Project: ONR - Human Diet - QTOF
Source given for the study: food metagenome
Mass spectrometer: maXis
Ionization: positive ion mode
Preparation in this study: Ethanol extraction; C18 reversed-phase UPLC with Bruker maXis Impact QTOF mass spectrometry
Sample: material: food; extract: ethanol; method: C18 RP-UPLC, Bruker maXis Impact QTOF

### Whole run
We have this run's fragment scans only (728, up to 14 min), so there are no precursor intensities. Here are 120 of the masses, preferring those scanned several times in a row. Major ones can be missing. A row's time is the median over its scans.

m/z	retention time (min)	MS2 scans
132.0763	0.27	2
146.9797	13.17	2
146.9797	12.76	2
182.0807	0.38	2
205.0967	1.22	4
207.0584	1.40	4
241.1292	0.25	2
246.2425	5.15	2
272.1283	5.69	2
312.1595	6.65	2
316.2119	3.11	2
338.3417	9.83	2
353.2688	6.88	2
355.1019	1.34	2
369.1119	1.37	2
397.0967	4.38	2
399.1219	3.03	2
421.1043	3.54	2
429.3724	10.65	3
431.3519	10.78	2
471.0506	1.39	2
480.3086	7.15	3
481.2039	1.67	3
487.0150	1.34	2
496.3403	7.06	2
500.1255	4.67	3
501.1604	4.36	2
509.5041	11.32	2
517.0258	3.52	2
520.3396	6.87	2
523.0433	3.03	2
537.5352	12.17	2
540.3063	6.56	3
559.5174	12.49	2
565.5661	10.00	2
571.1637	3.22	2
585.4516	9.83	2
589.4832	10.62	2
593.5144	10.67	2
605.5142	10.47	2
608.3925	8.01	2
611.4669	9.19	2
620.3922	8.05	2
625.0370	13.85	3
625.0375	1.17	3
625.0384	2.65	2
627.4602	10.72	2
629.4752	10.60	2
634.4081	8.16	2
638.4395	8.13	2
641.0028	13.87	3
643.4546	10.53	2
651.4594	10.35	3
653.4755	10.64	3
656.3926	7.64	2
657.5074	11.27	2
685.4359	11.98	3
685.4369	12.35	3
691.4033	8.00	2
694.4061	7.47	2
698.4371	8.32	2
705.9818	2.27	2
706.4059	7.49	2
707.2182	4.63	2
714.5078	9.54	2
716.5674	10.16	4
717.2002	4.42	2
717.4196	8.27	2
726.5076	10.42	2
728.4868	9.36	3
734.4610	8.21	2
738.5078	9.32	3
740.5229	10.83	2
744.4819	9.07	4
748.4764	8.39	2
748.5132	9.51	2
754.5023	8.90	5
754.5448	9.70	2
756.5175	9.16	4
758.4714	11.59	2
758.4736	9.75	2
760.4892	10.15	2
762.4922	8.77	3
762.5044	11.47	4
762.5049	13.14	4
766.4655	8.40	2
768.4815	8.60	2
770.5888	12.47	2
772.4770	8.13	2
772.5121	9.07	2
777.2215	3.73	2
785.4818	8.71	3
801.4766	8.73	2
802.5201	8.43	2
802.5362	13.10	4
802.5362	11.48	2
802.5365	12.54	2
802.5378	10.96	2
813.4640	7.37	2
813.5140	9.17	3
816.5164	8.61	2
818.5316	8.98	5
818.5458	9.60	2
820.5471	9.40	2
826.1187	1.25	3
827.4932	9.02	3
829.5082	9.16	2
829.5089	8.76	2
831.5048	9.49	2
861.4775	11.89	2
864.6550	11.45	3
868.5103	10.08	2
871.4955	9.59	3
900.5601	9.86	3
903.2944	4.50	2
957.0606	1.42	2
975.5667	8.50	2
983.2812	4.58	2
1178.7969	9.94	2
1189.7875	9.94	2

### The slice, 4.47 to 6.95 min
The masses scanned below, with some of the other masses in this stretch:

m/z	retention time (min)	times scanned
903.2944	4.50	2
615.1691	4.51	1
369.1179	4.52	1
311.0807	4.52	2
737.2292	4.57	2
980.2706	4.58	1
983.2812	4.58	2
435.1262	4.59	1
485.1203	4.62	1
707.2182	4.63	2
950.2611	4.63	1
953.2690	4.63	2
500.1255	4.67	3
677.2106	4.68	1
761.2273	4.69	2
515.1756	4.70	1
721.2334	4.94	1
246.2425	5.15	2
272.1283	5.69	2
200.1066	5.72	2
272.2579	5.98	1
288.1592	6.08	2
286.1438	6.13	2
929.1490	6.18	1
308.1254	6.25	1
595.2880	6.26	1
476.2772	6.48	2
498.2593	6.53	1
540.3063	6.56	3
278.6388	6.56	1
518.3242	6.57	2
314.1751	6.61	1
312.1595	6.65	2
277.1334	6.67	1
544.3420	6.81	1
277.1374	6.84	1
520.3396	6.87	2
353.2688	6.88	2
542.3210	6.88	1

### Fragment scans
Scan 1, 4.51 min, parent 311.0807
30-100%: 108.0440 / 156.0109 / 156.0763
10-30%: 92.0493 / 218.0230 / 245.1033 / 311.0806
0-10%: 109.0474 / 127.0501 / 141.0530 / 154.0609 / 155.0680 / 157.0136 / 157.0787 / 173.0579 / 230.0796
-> The ion is C12H15N4O4S+. Likely class: Benzene and substituted derivatives.
Fragment ions: 92.0493 C6H6N+ | 108.0440 C6H6NO+ | 154.0609 C6H8N3O2+ | 156.0109 C6H6NO2S+ | 156.0763 C6H10N3O2+ | 218.0230 C6H8N3O4S+ | 245.1033 C12H13N4O2+ | 311.0806 C12H15N4O4S+ precursor

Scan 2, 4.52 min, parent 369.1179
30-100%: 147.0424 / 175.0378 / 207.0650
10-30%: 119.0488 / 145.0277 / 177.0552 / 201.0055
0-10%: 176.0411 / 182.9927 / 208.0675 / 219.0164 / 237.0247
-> The ion is C17H21O9+. Likely class: Cinnamic acids and derivatives.
Fragment ions: 119.0488 C8H7O+ | 145.0277 C9H5O2+ | 175.0378 C10H7O3+ | 207.0650 C11H11O4+

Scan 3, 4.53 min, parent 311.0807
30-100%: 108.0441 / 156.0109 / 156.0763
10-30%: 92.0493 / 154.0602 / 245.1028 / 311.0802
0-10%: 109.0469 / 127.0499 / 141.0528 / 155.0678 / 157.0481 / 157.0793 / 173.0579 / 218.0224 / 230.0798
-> The ion is C12H15N4O4S+. Likely class: Benzene and substituted derivatives.
Fragment ions: 92.0493 C6H6N+ | 108.0441 C6H6NO+ | 127.0499 C5H7N2O2+ | 154.0602 C6H8N3O2+ | 156.0109 C6H6NO2S+ | 156.0763 C6H10N3O2+ | 218.0224 C6H8N3O4S+ | 245.1028 C12H13N4O2+ | 311.0802 C12H15N4O4S+ precursor

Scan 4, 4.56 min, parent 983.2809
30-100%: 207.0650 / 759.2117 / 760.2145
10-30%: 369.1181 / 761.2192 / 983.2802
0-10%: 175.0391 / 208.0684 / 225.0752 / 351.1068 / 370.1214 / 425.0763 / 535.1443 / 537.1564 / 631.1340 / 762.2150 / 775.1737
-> C45H52NaO23+; most likely C45H52O23 as [M+Na]+. No structure assigned. Likely class: Cinnamic acids and derivatives.
Fragment ions: 207.0650 C11H11O4+ | 351.1068 C17H19O8+ | 369.1181 C17H21O9+ | 983.2802 C45H52NaO23+ precursor
Structure candidates for C45H52O23 [M+Na]+, most likely first: COc1cc(C=CC(=O)OC2OC(COC3OC(CO)C(O)C(O)C3OC(=O)C=Cc3cc(OC)c(O)c(OC)c3)C(O)C(O)C2OC(=O)C=Cc2cc(OC)c(O)c(OC)c2)cc(OC)c1O (45%) | other (55%)

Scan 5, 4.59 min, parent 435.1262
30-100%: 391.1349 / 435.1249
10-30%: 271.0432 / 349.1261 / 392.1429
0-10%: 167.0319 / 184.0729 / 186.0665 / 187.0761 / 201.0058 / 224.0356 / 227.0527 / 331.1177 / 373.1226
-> C19H24NaO10+; most likely C19H24O10 as [M+Na]+. No structure assigned.
Fragment ions: 167.0319 C6H8NaO4+ | 227.0527 C8H12NaO6+ | 271.0432 C11H11O8+ | 331.1177 C18H19O6+ | 391.1349 C18H24NaO8+ | 435.1249 C19H24NaO10+ precursor
Structure candidates for C19H24O10 [M+Na]+, most likely first: C=CCc1ccc(OC2OC(COC(=O)CC(=O)O)C(O)C(O)C2O)c(OC)c1 (45%) | other (55%)

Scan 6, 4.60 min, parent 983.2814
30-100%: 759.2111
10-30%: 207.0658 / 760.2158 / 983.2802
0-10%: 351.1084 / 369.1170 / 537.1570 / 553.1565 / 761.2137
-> C45H52NaO23+; most likely C45H52O23 as [M+Na]+. No structure assigned. Likely class: Cinnamic acids and derivatives.
Fragment ions: 369.1170 C17H21O9+ | 983.2802 C45H52NaO23+ precursor
Structure candidates for C45H52O23 [M+Na]+, most likely first: COc1cc(C=CC(=O)OC2OC(COC3OC(CO)C(O)C(O)C3OC(=O)C=Cc3cc(OC)c(O)c(OC)c3)C(O)C(O)C2OC(=O)C=Cc2cc(OC)c(O)c(OC)c2)cc(OC)c1O (45%) | other (55%)

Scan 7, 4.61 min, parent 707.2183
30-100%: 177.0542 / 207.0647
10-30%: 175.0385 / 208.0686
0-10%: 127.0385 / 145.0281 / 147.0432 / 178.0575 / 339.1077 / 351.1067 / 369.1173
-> The ion is C33H39O17+.
Fragment ions: 175.0385 C10H7O3+ | 177.0542 C10H9O3+ | 207.0647 C11H11O4+ | 351.1067 C17H19O8+ | 369.1173 C17H21O9+
Structure candidates for C33H40O18 [M+H-H2O]+, most likely first: 2-Feruloyl-1-sinapoylgentiobiose, COc1cc(C=CC(=O)OC2C(OC(=O)C=Cc3cc(OC)c(O)c(OC)c3)OC(COC3OC(CO)C(O)C(O)C3O)C(O)C2O)ccc1O (6%) | Arillanin A, COc1cc(C=CC(=O)OC2C(O)C(CO)OC2(CO)OC2OC(COC(=O)C=Cc3cc(OC)c(O)c(OC)c3)C(O)C(O)C2O)ccc1O (4%) | COc1cc(C=CC(=O)OC2C(O)C(CO)OC(OC3(CO)OC(COC(=O)C=Cc4cc(OC)c(O)c(OC)c4)C(O)C3O)C2O)ccc1O (3%) | other (87%)

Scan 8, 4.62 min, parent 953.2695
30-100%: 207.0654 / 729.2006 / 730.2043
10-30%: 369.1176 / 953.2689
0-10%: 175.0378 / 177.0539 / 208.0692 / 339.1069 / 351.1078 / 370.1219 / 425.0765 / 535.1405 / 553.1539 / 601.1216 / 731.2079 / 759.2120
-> C44H50NaO22+; most likely C44H50O22 as [M+Na]+. No structure assigned. Likely class: Cinnamic acids and derivatives.
Fragment ions: 177.0539 C10H9O3+ | 207.0654 C11H11O4+ | 351.1078 C17H19O8+ | 369.1176 C17H21O9+ | 953.2689 C44H50NaO22+ precursor
Structure candidates for C44H50O22 [M+Na]+, most likely first: 2-Feruloyl-1,2'-disinapoylgentiobiose, COc1cc(C=CC(=O)OC2C(OC(=O)C=Cc3cc(OC)c(O)c(OC)c3)OC(COC3OC(CO)C(O)C(O)C3OC(=O)C=Cc3cc(OC)c(O)c(OC)c3)C(O)C2O)ccc1O (21%) | COc1cc(C=CC(=O)OC2C(OC(=O)C=Cc3cc(OC)c(O)c(OC)c3)OC(COC3OC(COC(=O)C=Cc4cc(OC)c(O)c(OC)c4)C(O)C(O)C3O)C(O)C2O)ccc1O (in silico) (5%) | COc1cc(C=CC(=O)OC2C(OCC3OC(OC(=O)C=Cc4cc(OC)c(O)c(OC)c4)C(OC(=O)C=Cc4cc(OC)c(O)c(OC)c4)C(O)C3O)OC(CO)C(O)C2O)ccc1O (in silico) (4%) | other (70%)

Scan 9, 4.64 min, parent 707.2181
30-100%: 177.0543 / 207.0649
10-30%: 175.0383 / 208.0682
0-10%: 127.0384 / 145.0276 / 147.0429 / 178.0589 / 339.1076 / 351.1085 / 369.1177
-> The ion is C33H39O17+. Likely class: Cinnamic acids and derivatives.
Fragment ions: 145.0276 C9H5O2+ | 175.0383 C10H7O3+ | 177.0543 C10H9O3+ | 207.0649 C11H11O4+ | 369.1177 C17H21O9+
Structure candidates for C33H40O18 [M+H-H2O]+, most likely first: 2-Feruloyl-1-sinapoylgentiobiose, COc1cc(C=CC(=O)OC2C(OC(=O)C=Cc3cc(OC)c(O)c(OC)c3)OC(COC3OC(CO)C(O)C(O)C3O)C(O)C2O)ccc1O (6%) | Arillanin A, COc1cc(C=CC(=O)OC2C(O)C(CO)OC2(CO)OC2OC(COC(=O)C=Cc3cc(OC)c(O)c(OC)c3)C(O)C(O)C2O)ccc1O (4%) | COc1cc(C=CC(=O)OC2C(O)C(CO)OC(OC3(CO)OC(COC(=O)C=Cc4cc(OC)c(O)c(OC)c4)C(O)C3O)C2O)ccc1O (3%) | other (87%)

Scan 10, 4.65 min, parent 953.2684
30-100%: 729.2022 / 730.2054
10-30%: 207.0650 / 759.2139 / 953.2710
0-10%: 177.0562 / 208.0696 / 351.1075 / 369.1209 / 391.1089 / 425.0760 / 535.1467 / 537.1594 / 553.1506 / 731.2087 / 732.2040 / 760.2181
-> C44H50NaO22+; most likely C44H50O22 as [M+Na]+. No structure assigned. Likely class: Cinnamic acids and derivatives.
Fragment ions: 207.0650 C11H11O4+ | 759.2139 C36H39O18+ | 953.2710 C44H50NaO22+ precursor
Structure candidates for C44H50O22 [M+Na]+, most likely first: 2-Feruloyl-1,2'-disinapoylgentiobiose, COc1cc(C=CC(=O)OC2C(OC(=O)C=Cc3cc(OC)c(O)c(OC)c3)OC(COC3OC(CO)C(O)C(O)C3OC(=O)C=Cc3cc(OC)c(O)c(OC)c3)C(O)C2O)ccc1O (21%) | COc1cc(C=CC(=O)OC2C(OC(=O)C=Cc3cc(OC)c(O)c(OC)c3)OC(COC3OC(COC(=O)C=Cc4cc(OC)c(O)c(OC)c4)C(O)C(O)C3O)C(O)C2O)ccc1O (in silico) (5%) | COc1cc(C=CC(=O)OC2C(OCC3OC(OC(=O)C=Cc4cc(OC)c(O)c(OC)c4)C(OC(=O)C=Cc4cc(OC)c(O)c(OC)c4)C(O)C3O)OC(CO)C(O)C2O)ccc1O (in silico) (4%) | other (70%)

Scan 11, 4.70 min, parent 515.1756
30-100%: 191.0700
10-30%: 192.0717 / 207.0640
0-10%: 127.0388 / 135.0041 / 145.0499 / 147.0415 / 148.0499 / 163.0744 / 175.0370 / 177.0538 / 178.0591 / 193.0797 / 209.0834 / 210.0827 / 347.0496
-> The ion is C23H31O13+.
Fragment ions: 145.0499 C6H9O4+ | 177.0538 C10H9O3+ | 191.0700 C11H11O3+ | 207.0640 C11H11O4+

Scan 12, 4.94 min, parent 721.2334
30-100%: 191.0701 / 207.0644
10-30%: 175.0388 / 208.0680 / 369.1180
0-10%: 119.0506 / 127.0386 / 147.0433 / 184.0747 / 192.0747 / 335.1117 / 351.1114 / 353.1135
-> The ion is C34H41O17+.
Fragment ions: 147.0433 C9H7O2+ | 175.0388 C10H7O3+ | 191.0701 C11H11O3+ | 207.0644 C11H11O4+ | 335.1117 C17H19O7+ | 351.1114 C10H23O13+ | 369.1180 C17H21O9+

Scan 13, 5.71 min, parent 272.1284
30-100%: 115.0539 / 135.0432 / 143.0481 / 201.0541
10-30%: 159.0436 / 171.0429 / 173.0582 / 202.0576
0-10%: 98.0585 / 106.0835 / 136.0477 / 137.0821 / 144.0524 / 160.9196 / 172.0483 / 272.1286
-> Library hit: Piperyline; C16H17NO3; [M+H]+; N1(C(=O)C=CC=Cc2ccc3c(c2)OCO3)CCCC1.
Fragment ions: 115.0539 C9H7+ | 135.0432 C8H7O2+ | 143.0481 C10H7O+ | 159.0436 C10H7O2+ | 171.0429 C11H7O2+ | 201.0541 C12H9O3+ (piece *C(=O)C=CC=Cc1ccc2c(c1)OCO2) | 272.1286 C16H18NO3+ precursor

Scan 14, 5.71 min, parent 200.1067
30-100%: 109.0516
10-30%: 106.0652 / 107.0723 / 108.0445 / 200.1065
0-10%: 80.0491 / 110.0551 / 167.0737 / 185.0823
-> [M+H]+ of C13H13NO; a weak lead is 3-(4-methylanilino)phenol, Cc1ccc(Nc2cccc(O)c2)cc1 or something close to it. Likely class: Benzene and substituted derivatives.
Fragment ions: 106.0652 C7H8N+ | 107.0723 C7H9N+• | 108.0445 C6H6NO+ | 109.0516 C6H7NO+• | 200.1065 C13H14NO+ precursor

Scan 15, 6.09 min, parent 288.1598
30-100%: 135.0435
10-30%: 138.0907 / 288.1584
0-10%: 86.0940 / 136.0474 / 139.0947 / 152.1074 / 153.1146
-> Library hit: Piperanine; C17H21NO3; [M+H]+; O=C(C=CCCc1ccc2c(c1)OCO2)N1CCCCC1.
Fragment ions: 135.0435 C8H7O2+ methylenedioxybenzyl or methoxybenzoyl | 138.0907 C8H12NO+ (piece *C=CC(=O)N1CCCCC1) | 152.1074 C9H14NO+ (piece *CC=CC(=O)N1CCCCC1) | 288.1584 C17H22NO3+ precursor

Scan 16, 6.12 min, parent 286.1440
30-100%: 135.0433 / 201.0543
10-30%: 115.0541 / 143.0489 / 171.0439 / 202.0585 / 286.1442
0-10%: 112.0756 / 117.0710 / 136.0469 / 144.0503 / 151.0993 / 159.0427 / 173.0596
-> Putatively Piperine (C17H19NO3, [M+H]+): O=C(C=CC=Cc1ccc2c(c1)OCO2)N1CCCCC1.
Fragment ions: 112.0756 C6H10NO+ (piece *C(=O)N1CCCCC1) | 115.0541 C9H7+ | 135.0433 C8H7O2+ | 143.0489 C10H7O+ | 159.0427 C10H7O2+ | 171.0439 C11H7O2+ | 173.0596 C11H9O2+ (piece *C=CC=Cc1ccc2c(c1)OCO2) | 201.0543 C12H9O3+ (piece *C(=O)C=CC=Cc1ccc2c(c1)OCO2) | 286.1442 C17H20NO3+ precursor

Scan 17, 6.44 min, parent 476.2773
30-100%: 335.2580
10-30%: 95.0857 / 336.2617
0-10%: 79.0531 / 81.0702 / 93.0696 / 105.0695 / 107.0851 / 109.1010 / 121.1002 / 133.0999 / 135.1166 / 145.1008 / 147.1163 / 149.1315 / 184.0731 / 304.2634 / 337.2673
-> The ion is C23H43NO7P+. Likely class: Glycerophospholipids.
Fragment ions: 81.0702 C6H9+ | 93.0696 C7H9+ | 95.0857 C7H11+ | 107.0851 C8H11+ | 109.1010 C8H13+ | 121.1002 C9H13+ | 304.2634 C20H34NO+ | 335.2580 C21H35O3+

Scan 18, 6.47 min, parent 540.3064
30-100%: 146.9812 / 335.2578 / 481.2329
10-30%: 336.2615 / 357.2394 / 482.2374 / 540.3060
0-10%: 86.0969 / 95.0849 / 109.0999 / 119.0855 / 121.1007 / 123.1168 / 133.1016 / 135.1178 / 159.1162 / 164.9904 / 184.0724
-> C26H48NNaO7P+; most likely C26H48NO7P as [M+Na]+. No structure assigned.
Fragment ions: 86.0969 C5H12N+ | 95.0849 C7H11+ | 146.9812 C2H5NaO4P+ | 335.2578 C21H35O3+ | 481.2329 C23H39NaO7P+ | 540.3060 C26H48NNaO7P+ precursor

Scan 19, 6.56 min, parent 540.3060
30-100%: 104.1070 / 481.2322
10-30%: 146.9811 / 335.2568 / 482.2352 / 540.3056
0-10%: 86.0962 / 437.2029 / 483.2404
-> C26H48NNaO7P+; most likely C26H48NO7P as [M+Na]+. No structure assigned.
Fragment ions: 86.0962 C5H12N+ | 104.1070 C5H14NO+ | 146.9811 C2H5NaO4P+ | 335.2568 C21H35O3+ | 481.2322 C23H39NaO7P+ | 540.3056 C26H48NNaO7P+ precursor

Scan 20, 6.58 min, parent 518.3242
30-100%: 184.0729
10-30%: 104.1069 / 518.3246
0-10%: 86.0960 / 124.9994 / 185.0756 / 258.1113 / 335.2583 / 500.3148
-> Elutes with scan 18, and together they fit one molecule, C26H48NO7P, as [M+Na]+ there and [M+H]+ here. Fragments are those of a lysophosphatidylcholine. Mass fits LPC 18:3, C26H48NO7P, as [M+H]+. The chain is known only by its carbons and double bonds.
Fragment ions: 86.0960 C5H12N+ | 104.1069 C5H14NO+ | 124.9994 C2H6O4P+ | 518.3246 C26H49NO7P+ precursor

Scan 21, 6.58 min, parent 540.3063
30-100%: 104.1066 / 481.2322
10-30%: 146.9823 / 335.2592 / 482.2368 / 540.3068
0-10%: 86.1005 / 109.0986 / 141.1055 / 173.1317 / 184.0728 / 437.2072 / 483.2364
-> Elutes with scan 20, and together they fit one molecule, C26H48NO7P, as [M+H]+ there and [M+Na]+ here. So this ion is probably C26H48NNaO7P+.
Fragment ions: 104.1066 C5H14NO+ | 146.9823 C2H5NaO4P+ | 335.2592 C24H33N+• | 481.2322 C23H39NaO7P+ | 540.3068 C26H48NNaO7P+ precursor

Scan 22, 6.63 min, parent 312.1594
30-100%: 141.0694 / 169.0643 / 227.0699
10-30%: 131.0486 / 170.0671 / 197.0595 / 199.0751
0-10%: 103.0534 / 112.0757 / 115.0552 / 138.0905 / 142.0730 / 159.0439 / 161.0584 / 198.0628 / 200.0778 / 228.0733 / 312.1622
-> The ion is C19H22NO3+. Likely class: Benzodioxoles.
Fragment ions: 103.0534 C8H7+ | 112.0757 C6H10NO+ | 131.0486 C9H7O+ | 138.0905 C8H12NO+ | 141.0694 C11H9+ | 161.0584 C10H9O2+ | 169.0643 C12H9O+ | 197.0595 C13H9O2+ | 199.0751 C13H11O2+ | 227.0699 C14H11O3+ | 312.1622 C19H22NO3+ precursor

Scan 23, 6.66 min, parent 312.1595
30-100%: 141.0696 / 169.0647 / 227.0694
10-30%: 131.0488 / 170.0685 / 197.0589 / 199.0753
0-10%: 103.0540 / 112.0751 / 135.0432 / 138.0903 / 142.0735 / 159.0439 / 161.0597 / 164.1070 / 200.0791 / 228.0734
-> The ion is C19H22NO3+. Likely class: Benzodioxoles.
Fragment ions: 112.0751 C6H10NO+ | 131.0488 C9H7O+ | 141.0696 C11H9+ | 161.0597 C10H9O2+ | 169.0647 C12H9O+ | 197.0589 C13H9O2+ | 199.0753 C13H11O2+ | 227.0694 C14H11O3+

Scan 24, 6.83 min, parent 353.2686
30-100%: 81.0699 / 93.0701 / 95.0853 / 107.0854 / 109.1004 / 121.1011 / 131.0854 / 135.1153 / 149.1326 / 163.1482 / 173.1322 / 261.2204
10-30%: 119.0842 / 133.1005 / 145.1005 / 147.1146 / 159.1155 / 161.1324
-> [M+H]+ of MG 18:3, C21H36O4.
Fragment ions: 81.0699 C6H9+ | 93.0701 C7H9+ | 95.0853 C7H11+ | 107.0854 C8H11+ | 109.1004 C8H13+ | 119.0842 C9H11+ | 121.1011 C9H13+ | 131.0854 C10H11+ | 133.1005 C10H13+ | 145.1005 C11H13+ | 149.1326 C11H17+ | 159.1155 C12H15+ | 161.1324 C12H17+ | 163.1482 C12H19+ | 173.1322 C13H17+ | 261.2204 C18H29O+

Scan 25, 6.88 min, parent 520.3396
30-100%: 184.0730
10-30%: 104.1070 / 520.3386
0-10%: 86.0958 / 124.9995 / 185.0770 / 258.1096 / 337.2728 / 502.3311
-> Lipid: LPC 18:2 (C26H50NO7P, [M+H]+).
Fragment ions: 86.0958 C5H12N+ | 104.1070 C5H14NO+ | 124.9995 C2H6O4P+ | 520.3386 C26H51NO7P+ precursor

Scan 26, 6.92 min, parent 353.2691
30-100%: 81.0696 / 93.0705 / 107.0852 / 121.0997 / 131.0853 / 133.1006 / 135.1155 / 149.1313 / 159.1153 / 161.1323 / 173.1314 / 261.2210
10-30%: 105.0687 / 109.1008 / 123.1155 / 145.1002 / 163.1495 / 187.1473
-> [M+H]+ of MG 18:3, C21H36O4.
Fragment ions: 81.0696 C6H9+ | 93.0705 C7H9+ | 105.0687 C8H9+ | 107.0852 C8H11+ | 109.1008 C8H13+ | 123.1155 C9H15+ | 131.0853 C10H11+ | 133.1006 C10H13+ | 135.1155 C10H15+ | 145.1002 C11H13+ | 149.1313 C11H17+ | 161.1323 C12H17+ | 173.1314 C13H17+ | 187.1473 C14H19+ | 261.2210 C18H29O+

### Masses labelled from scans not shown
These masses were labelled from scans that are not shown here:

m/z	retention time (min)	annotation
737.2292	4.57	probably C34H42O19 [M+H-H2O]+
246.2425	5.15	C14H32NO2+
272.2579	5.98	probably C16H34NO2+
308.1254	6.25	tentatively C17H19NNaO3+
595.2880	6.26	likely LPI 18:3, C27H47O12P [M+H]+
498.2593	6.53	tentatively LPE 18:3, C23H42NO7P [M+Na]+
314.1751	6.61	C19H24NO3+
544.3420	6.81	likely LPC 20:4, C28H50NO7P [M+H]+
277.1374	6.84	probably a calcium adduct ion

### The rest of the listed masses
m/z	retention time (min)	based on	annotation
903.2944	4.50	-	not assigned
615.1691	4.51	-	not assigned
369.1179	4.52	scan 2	C17H21O9+
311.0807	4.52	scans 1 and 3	C12H15N4O4S+
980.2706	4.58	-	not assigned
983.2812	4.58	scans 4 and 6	probably C45H52O23 [M+Na]+
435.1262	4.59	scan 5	probably C19H24O10 [M+Na]+
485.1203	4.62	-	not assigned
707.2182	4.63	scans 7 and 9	C33H39O17+
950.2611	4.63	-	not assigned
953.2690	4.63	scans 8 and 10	probably C44H50O22 [M+Na]+
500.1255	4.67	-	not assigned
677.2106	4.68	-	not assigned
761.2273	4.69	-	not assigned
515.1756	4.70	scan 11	C23H31O13+
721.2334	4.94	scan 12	C34H41O17+
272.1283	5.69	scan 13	putatively Piperyline, C16H17NO3 [M+H]+
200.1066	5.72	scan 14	tentatively 3-(4-methylanilino)phenol or an isomer, C13H13NO [M+H]+
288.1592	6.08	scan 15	putatively Piperanine, C17H21NO3 [M+H]+
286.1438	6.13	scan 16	putatively Piperine, C17H19NO3 [M+H]+
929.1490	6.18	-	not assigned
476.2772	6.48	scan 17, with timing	probably [M+H]+ of the molecule that gives 498.2593 (tentatively LPE 18:3)
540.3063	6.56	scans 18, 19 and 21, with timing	probably [M+Na]+ of the molecule that gives 518.3242 (LPC 18:3)
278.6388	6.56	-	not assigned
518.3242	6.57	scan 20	LPC 18:3, C26H48NO7P [M+H]+
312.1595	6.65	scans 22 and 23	C19H22NO3+
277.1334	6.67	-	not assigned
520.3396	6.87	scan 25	LPC 18:2, C26H50NO7P [M+H]+
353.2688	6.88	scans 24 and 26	MG 18:3, C21H36O4 [M+H]+
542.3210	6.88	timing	probably [M+Na]+ of the molecule that gives 520.3396 (LPC 18:2)

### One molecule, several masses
- At 6.53 min, 2 masses probably come from one molecule, tentatively LPE 18:3 (C23H42NO7P): 498.2593 [M+Na]+ and 476.2772 [M+H]+.
- At 6.57 min, 2 masses probably come from one molecule, LPC 18:3 (C26H48NO7P): 518.3242 [M+H]+ and 540.3063 [M+Na]+.
- At 6.87 min, 2 masses probably come from one molecule, LPC 18:2 (C26H50NO7P): 520.3396 [M+H]+ and 542.3210 [M+Na]+.